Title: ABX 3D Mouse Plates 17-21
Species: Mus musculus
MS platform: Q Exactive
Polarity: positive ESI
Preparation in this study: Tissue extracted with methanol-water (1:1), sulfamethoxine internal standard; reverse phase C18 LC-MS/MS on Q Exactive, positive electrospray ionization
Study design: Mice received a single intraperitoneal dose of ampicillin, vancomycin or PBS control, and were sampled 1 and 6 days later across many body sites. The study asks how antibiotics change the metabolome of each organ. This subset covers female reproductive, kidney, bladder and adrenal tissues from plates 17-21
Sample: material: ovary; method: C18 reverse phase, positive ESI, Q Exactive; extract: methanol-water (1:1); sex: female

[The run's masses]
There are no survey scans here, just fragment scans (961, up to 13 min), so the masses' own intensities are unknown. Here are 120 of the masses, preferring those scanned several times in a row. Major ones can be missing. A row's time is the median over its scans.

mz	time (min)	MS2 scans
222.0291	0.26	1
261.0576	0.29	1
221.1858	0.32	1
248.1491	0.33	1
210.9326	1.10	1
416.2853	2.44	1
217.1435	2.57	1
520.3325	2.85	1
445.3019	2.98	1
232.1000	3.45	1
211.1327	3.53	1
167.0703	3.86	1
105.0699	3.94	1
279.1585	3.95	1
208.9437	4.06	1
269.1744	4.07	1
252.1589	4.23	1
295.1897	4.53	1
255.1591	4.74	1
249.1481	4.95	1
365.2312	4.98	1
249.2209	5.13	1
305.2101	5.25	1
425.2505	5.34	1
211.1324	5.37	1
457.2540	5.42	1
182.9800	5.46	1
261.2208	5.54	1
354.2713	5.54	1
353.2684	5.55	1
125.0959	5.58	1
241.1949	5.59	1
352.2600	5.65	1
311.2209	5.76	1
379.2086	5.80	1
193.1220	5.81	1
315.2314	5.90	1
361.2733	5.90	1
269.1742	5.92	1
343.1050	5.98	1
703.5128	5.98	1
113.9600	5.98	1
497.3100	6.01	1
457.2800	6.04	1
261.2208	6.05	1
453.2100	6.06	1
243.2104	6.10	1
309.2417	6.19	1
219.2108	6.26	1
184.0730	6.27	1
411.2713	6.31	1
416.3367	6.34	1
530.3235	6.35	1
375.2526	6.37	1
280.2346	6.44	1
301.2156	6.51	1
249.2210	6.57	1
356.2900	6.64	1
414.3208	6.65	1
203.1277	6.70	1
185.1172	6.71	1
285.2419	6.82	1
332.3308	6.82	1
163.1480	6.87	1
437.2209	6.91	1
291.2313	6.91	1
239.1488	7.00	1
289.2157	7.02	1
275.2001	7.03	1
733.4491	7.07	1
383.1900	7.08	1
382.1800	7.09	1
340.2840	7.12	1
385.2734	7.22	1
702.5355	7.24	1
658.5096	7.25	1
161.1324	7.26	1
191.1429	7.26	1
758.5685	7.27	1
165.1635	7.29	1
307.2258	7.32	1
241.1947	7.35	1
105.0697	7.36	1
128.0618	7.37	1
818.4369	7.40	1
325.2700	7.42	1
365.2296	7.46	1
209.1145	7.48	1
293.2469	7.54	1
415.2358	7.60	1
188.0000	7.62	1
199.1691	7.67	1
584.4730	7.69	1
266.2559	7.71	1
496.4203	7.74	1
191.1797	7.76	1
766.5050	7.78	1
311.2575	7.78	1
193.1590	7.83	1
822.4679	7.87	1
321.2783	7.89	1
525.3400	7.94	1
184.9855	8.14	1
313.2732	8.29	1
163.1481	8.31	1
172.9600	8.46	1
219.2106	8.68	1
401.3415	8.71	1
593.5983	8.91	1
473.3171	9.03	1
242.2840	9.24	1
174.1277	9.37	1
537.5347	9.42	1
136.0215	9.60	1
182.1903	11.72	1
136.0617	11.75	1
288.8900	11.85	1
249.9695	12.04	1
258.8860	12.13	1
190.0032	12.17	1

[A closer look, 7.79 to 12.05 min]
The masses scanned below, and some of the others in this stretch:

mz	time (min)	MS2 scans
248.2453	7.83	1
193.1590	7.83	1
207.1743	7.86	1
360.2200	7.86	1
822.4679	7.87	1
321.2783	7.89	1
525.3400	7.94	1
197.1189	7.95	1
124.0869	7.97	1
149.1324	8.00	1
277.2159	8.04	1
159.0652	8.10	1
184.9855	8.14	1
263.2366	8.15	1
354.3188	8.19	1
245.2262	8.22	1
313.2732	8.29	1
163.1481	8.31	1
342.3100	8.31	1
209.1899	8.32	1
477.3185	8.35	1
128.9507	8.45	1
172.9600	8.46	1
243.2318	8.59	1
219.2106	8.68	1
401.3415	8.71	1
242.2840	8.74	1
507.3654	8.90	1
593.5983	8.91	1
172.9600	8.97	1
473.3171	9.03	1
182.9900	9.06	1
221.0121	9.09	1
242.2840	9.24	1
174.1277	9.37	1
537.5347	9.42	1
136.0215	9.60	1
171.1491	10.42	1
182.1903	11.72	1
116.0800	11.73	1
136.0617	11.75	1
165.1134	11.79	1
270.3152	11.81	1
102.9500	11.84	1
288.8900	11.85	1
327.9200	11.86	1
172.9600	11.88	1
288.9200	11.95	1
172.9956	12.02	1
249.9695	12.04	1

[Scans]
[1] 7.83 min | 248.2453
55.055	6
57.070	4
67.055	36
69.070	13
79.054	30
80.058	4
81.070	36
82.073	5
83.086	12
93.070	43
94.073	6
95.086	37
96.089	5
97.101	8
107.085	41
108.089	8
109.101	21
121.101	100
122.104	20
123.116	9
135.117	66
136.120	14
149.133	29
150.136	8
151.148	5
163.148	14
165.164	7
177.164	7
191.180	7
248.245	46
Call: Tentative composition C18H31+. What was isolated is the M+1 isotope of that ion. Estimated probability 0.81.

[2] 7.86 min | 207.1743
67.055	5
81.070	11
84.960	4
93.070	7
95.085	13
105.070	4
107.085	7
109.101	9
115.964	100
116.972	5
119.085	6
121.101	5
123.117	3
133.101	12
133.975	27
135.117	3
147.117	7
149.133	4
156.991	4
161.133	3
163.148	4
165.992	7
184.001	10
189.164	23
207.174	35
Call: C14H23O+; most likely C14H22O as [M+H]+. No structure assigned. Some main peaks are unassigned, so the spectrum may be mixed.

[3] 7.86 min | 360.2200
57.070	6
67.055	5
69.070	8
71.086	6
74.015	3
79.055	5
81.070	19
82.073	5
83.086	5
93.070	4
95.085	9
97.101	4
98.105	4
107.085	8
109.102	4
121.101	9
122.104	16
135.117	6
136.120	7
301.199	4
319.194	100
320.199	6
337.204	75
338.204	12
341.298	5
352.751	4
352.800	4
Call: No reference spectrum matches. No confident formula. Fragments with one fitting formula: 135.117 C10H15+, 121.101 C9H13+, 107.085 C8H11+, 95.085 C7H11+, 83.086 C6H11+, 81.070 C6H9+, 71.086 C5H11+, 69.070 C5H9+, 57.070 C4H9+.

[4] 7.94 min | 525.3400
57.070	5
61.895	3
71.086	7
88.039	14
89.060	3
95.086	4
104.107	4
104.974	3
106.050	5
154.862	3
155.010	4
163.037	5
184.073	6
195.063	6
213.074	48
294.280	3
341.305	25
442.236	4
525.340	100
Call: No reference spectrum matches. No confident formula. Fragments with one fitting formula: 106.050 C3H8NO3+, 104.107 C5H14NO+, 95.086 C7H11+, 89.060 C4H9O2+, 88.039 C3H6NO2+, 71.086 C5H11+, 57.070 C4H9+.

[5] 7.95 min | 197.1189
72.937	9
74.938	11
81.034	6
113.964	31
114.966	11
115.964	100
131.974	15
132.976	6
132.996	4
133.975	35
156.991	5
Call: Likely inorganic or metal-containing ion. Estimated probability 0.80.

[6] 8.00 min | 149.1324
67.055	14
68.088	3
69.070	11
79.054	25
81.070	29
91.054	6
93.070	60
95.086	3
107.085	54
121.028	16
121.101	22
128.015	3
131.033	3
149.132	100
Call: Ion formula C11H17+; adduct and structure open. Estimated probability 1.00.
Annotated peaks: m/z 67.055 C5H7+ | m/z 69.070 C5H9+ | m/z 79.054 C6H7+ | m/z 81.070 C6H9+ | m/z 91.054 C7H7+ | m/z 93.070 C7H9+ | m/z 95.086 C7H11+ | m/z 107.085 C8H11+ | m/z 121.101 C9H13+ | m/z 149.132 C11H17+ (precursor)

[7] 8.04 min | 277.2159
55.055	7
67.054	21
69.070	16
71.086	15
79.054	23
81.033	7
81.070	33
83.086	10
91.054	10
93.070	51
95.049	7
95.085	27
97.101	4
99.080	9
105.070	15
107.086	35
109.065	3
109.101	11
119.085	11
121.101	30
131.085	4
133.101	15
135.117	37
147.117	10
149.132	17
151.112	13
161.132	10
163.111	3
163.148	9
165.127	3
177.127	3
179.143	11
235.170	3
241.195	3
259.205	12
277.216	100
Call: Ion formula C18H29O2+; adduct and structure open. Estimated probability 1.00.
Annotated peaks: m/z 55.055 C4H7+ | m/z 67.054 C5H7+ | m/z 69.070 C5H9+ | m/z 71.086 C5H11+ | m/z 79.054 C6H7+ | m/z 81.033 C5H5O+ | m/z 81.070 C6H9+ | m/z 83.086 C6H11+ | m/z 91.054 C7H7+ | m/z 93.070 C7H9+ | m/z 95.049 C6H7O+ | m/z 95.085 C7H11+ | m/z 97.101 C7H13+ | m/z 99.080 C6H11O+ | m/z 105.070 C8H9+ | m/z 107.086 C8H11+ | m/z 109.065 C7H9O+ | m/z 109.101 C8H13+ | m/z 119.085 C9H11+ | m/z 121.101 C9H13+ | m/z 131.085 C10H11+ | m/z 133.101 C10H13+ | m/z 135.117 C10H15+ | m/z 147.117 C11H15+ | m/z 149.132 C11H17+ | m/z 151.112 C10H15O+ | m/z 161.132 C12H17+ | m/z 163.111 C11H15O+ | m/z 163.148 C12H19+ | m/z 165.127 C11H17O+ | m/z 177.127 C12H17O+ | m/z 179.143 C12H19O+ | m/z 235.170 C15H23O2+ | m/z 241.195 C18H25+ | m/z 259.205 C18H27O+ | m/z 277.216 C18H29O2+ (precursor)

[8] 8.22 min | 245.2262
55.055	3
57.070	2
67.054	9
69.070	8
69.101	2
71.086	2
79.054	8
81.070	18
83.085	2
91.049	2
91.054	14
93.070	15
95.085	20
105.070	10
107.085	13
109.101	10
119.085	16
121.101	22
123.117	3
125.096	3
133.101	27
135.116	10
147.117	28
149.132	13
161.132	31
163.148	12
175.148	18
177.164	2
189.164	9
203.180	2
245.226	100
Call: Ion formula C18H29+; adduct and structure open. Estimated probability 1.00.
Annotated peaks: m/z 55.055 C4H7+ | m/z 57.070 C4H9+ | m/z 67.054 C5H7+ | m/z 69.070 C5H9+ | m/z 71.086 C5H11+ | m/z 79.054 C6H7+ | m/z 81.070 C6H9+ | m/z 83.085 C6H11+ | m/z 91.054 C7H7+ | m/z 93.070 C7H9+ | m/z 95.085 C7H11+ | m/z 105.070 C8H9+ | m/z 107.085 C8H11+ | m/z 109.101 C8H13+ | m/z 119.085 C9H11+ | m/z 121.101 C9H13+ | m/z 123.117 C9H15+ | m/z 133.101 C10H13+ | m/z 135.116 C10H15+ | m/z 147.117 C11H15+ | m/z 149.132 C11H17+ | m/z 161.132 C12H17+ | m/z 163.148 C12H19+ | m/z 175.148 C13H19+ | m/z 177.164 C13H21+ | m/z 189.164 C14H21+ | m/z 203.180 C15H23+ | m/z 245.226 C18H29+ (precursor)

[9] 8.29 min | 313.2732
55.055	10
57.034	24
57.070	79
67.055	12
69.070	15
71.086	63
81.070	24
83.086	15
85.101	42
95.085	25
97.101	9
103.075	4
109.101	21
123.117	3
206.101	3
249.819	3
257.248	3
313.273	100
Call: Ion formula C19H37O3+; adduct and structure open. Estimated probability 1.00. Class: Glycerolipids.
Annotated peaks: m/z 55.055 C4H7+ | m/z 57.034 C3H5O+ | m/z 57.070 C4H9+ | m/z 67.055 C5H7+ | m/z 69.070 C5H9+ | m/z 71.086 C5H11+ | m/z 81.070 C6H9+ | m/z 83.086 C6H11+ | m/z 85.101 C6H13+ | m/z 95.085 C7H11+ | m/z 97.101 C7H13+ | m/z 103.075 C5H11O2+ | m/z 109.101 C8H13+ | m/z 257.248 C16H33O2+ | m/z 313.273 C19H37O3+ (precursor)

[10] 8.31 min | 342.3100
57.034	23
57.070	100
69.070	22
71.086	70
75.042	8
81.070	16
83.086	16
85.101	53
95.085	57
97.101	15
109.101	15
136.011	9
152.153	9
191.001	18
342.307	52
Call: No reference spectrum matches. Candidate ion formulas, none certain: C19H40N3O2+ 0.13. Fragments with one fitting formula: 109.101 C8H13+, 97.101 C7H13+, 95.085 C7H11+, 85.101 C6H13+, 83.086 C6H11+, 81.070 C6H9+, 71.086 C5H11+, 69.070 C5H9+, 57.070 C4H9+, 57.034 C3H5O+.

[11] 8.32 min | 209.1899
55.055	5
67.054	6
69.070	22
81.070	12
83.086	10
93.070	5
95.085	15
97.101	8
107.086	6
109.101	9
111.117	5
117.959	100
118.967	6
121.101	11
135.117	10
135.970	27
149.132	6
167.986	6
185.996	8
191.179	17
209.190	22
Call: Ion formula C14H25O+; adduct and structure open. Some main peaks are unassigned, so the spectrum may be mixed.

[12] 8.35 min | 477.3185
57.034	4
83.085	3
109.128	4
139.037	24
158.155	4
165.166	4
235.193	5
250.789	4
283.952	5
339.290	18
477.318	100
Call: Tentative composition C26H46NaO6+. Another ion of the same compound would help confirm this. Estimated probability 0.80.
Annotated peaks: m/z 57.034 C3H5O+ | m/z 83.085 C6H11+ | m/z 139.037 C5H8NaO3+ | m/z 339.290 C21H39O3+ | m/z 477.318 C26H46NaO6+ (precursor)

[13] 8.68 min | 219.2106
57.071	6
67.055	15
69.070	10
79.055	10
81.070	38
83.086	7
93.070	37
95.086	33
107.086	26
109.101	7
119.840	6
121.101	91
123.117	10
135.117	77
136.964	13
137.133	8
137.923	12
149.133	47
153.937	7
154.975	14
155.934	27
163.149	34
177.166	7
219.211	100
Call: Ion formula C16H27+; adduct and structure open. Estimated probability 1.00.
Annotated peaks: m/z 57.071 C4H9+ | m/z 67.055 C5H7+ | m/z 69.070 C5H9+ | m/z 79.055 C6H7+ | m/z 81.070 C6H9+ | m/z 83.086 C6H11+ | m/z 93.070 C7H9+ | m/z 95.086 C7H11+ | m/z 107.086 C8H11+ | m/z 109.101 C8H13+ | m/z 121.101 C9H13+ | m/z 123.117 C9H15+ | m/z 135.117 C10H15+ | m/z 137.133 C10H17+ | m/z 149.133 C11H17+ | m/z 163.149 C12H19+ | m/z 219.211 C16H27+ (precursor)

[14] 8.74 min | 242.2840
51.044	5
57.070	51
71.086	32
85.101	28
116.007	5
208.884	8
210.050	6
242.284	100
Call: Ion formula C16H36N+; adduct and structure open. Estimated probability 1.00. Class: Organonitrogen compounds.
Annotated peaks: m/z 57.070 C4H9+ | m/z 71.086 C5H11+ | m/z 85.101 C6H13+ | m/z 242.284 C16H36N+ (precursor)

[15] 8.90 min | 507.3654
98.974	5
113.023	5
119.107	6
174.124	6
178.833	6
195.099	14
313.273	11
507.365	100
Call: Tentative composition C28H52NaO6+.
Annotated peaks: m/z 113.023 C5H5O3+ | m/z 119.107 C6H15O2+ | m/z 195.099 C9H16NaO3+ | m/z 313.273 C19H37O3+ | m/z 507.365 C28H52NaO6+ (precursor)

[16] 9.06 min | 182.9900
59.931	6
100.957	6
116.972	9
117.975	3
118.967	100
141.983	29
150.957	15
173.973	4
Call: Likely inorganic or metal-containing ion. Estimated probability 0.80.

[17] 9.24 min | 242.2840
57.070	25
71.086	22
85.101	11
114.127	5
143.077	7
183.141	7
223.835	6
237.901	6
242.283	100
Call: Ion formula C16H36N+; adduct and structure open. Estimated probability 1.00. Class: Organonitrogen compounds.
Annotated peaks: m/z 57.070 C4H9+ | m/z 71.086 C5H11+ | m/z 85.101 C6H13+ | m/z 242.283 C16H36N+ (precursor)

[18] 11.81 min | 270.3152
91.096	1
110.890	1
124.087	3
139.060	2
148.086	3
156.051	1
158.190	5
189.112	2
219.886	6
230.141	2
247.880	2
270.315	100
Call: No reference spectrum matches. No confident formula. Fragments with one fitting formula: 158.190 C10H24N+.

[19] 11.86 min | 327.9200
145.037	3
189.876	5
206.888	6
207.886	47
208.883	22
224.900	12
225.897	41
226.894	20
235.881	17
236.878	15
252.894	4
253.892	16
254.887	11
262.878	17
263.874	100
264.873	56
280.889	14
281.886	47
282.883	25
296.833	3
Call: Likely inorganic or metal-containing ion. Estimated probability 0.80.

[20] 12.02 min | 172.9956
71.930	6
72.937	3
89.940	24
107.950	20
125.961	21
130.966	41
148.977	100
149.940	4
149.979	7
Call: Likely inorganic or metal-containing ion. Estimated probability 0.80.

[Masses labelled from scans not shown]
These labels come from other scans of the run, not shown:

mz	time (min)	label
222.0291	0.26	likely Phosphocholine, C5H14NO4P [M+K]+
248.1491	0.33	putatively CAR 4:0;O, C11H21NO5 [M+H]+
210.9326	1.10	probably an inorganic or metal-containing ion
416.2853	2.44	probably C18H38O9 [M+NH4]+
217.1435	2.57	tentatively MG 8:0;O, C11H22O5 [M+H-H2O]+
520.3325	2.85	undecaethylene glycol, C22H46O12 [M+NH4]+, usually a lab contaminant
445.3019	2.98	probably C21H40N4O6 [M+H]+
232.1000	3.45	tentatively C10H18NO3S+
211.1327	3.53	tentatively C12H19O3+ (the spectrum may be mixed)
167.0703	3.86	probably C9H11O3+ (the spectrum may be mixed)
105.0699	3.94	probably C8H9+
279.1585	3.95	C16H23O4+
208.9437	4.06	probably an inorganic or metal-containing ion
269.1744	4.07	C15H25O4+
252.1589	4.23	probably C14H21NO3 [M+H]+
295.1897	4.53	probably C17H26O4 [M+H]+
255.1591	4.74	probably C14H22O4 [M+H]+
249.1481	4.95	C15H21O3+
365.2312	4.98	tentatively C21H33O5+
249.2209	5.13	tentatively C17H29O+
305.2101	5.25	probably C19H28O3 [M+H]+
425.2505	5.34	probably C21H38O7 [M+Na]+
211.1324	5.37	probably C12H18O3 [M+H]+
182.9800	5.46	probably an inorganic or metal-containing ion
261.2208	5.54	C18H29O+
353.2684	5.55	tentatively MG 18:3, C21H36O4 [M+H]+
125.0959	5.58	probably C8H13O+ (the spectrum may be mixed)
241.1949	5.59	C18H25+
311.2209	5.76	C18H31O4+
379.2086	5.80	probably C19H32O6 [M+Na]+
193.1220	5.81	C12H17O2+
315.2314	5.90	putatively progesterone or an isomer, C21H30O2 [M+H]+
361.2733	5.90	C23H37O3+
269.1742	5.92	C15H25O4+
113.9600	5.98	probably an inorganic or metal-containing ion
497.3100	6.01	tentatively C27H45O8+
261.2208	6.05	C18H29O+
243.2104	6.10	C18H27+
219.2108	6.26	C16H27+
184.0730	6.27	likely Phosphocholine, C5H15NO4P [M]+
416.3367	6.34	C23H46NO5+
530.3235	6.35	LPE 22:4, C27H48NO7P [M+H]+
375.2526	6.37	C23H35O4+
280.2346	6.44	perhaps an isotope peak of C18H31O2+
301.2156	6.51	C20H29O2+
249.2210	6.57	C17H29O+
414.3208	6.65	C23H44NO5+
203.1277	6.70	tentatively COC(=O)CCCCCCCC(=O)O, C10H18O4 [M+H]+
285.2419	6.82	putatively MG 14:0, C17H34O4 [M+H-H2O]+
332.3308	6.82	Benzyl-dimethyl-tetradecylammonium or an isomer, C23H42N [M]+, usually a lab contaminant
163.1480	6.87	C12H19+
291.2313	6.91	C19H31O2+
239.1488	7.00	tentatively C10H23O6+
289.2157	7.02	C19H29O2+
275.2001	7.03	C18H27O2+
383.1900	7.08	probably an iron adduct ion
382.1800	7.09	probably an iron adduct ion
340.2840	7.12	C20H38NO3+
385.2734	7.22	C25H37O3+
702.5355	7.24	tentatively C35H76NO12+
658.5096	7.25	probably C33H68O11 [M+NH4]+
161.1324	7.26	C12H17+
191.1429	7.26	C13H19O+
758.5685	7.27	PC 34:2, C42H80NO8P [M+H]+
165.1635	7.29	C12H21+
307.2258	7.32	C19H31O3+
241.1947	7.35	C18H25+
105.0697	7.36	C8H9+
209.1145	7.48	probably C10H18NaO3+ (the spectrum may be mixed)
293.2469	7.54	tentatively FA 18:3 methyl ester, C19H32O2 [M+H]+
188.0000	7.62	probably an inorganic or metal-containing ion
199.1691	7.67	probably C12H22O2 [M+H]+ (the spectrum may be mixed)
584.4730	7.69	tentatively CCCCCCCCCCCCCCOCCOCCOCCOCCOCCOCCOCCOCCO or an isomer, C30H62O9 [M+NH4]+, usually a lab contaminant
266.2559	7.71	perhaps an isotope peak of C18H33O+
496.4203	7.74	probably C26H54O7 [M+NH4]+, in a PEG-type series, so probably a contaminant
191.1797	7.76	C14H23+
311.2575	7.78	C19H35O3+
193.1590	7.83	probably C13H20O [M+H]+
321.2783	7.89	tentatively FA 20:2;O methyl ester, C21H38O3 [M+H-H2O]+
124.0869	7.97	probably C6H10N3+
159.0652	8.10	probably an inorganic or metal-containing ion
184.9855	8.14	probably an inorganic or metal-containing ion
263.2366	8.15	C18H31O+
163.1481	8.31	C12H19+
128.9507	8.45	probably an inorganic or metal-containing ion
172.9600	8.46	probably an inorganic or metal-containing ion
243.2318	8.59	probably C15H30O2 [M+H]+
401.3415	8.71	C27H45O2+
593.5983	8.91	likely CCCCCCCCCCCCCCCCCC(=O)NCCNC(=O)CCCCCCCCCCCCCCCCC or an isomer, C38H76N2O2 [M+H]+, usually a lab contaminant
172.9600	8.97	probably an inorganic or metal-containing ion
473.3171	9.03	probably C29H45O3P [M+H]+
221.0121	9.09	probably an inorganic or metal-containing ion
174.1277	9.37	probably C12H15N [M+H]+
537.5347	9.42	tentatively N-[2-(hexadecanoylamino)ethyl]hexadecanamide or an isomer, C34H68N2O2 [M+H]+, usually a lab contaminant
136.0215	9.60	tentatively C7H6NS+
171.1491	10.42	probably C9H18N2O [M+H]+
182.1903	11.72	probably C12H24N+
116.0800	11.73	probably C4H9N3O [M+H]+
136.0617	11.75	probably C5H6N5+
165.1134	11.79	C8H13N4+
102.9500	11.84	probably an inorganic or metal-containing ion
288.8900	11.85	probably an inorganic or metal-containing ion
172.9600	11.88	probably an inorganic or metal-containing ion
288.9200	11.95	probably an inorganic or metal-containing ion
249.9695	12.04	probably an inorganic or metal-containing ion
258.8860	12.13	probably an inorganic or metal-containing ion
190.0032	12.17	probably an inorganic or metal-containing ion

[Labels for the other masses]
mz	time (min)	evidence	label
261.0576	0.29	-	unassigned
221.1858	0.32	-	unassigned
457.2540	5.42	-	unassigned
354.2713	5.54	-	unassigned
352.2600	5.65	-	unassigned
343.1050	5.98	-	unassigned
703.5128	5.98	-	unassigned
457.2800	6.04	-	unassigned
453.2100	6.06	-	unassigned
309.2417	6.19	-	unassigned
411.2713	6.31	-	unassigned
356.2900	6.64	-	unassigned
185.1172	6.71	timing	probably [M+H-H2O]+ of the molecule that gives 203.1277 (tentatively COC(=O)CCCCCCCC(=O)O)
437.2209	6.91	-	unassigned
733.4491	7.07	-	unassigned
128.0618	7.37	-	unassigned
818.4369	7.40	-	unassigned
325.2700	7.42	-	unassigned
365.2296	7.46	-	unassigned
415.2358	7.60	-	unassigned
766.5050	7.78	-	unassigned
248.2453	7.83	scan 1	perhaps an isotope peak of C18H31+
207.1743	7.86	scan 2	probably C14H22O [M+H]+ (the spectrum may be mixed)
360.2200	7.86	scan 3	unassigned
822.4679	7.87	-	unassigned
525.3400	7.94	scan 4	unassigned
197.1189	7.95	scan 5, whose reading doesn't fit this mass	unassigned
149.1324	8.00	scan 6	C11H17+
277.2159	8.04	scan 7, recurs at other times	C18H29O2+ (perhaps background, or a peak's tail)
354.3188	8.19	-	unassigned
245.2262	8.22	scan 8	C18H29+
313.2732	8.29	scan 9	C19H37O3+
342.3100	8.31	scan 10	unassigned
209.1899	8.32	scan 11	probably C14H25O+ (the spectrum may be mixed)
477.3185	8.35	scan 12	tentatively C26H46NaO6+
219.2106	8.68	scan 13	C16H27+
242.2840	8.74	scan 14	C16H36N+
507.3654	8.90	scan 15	tentatively C28H52NaO6+
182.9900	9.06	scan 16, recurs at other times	probably an inorganic or metal-containing ion (perhaps background, or a peak's tail)
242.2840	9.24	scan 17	C16H36N+
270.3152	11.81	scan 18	unassigned
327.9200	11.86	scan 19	probably an inorganic or metal-containing ion
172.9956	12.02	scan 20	probably an inorganic or metal-containing ion

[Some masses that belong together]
- At 6.70 min, 2 masses probably come from one molecule, tentatively COC(=O)CCCCCCCC(=O)O (C10H18O4): 203.1277 [M+H]+ and 185.1172 [M+H-H2O]+.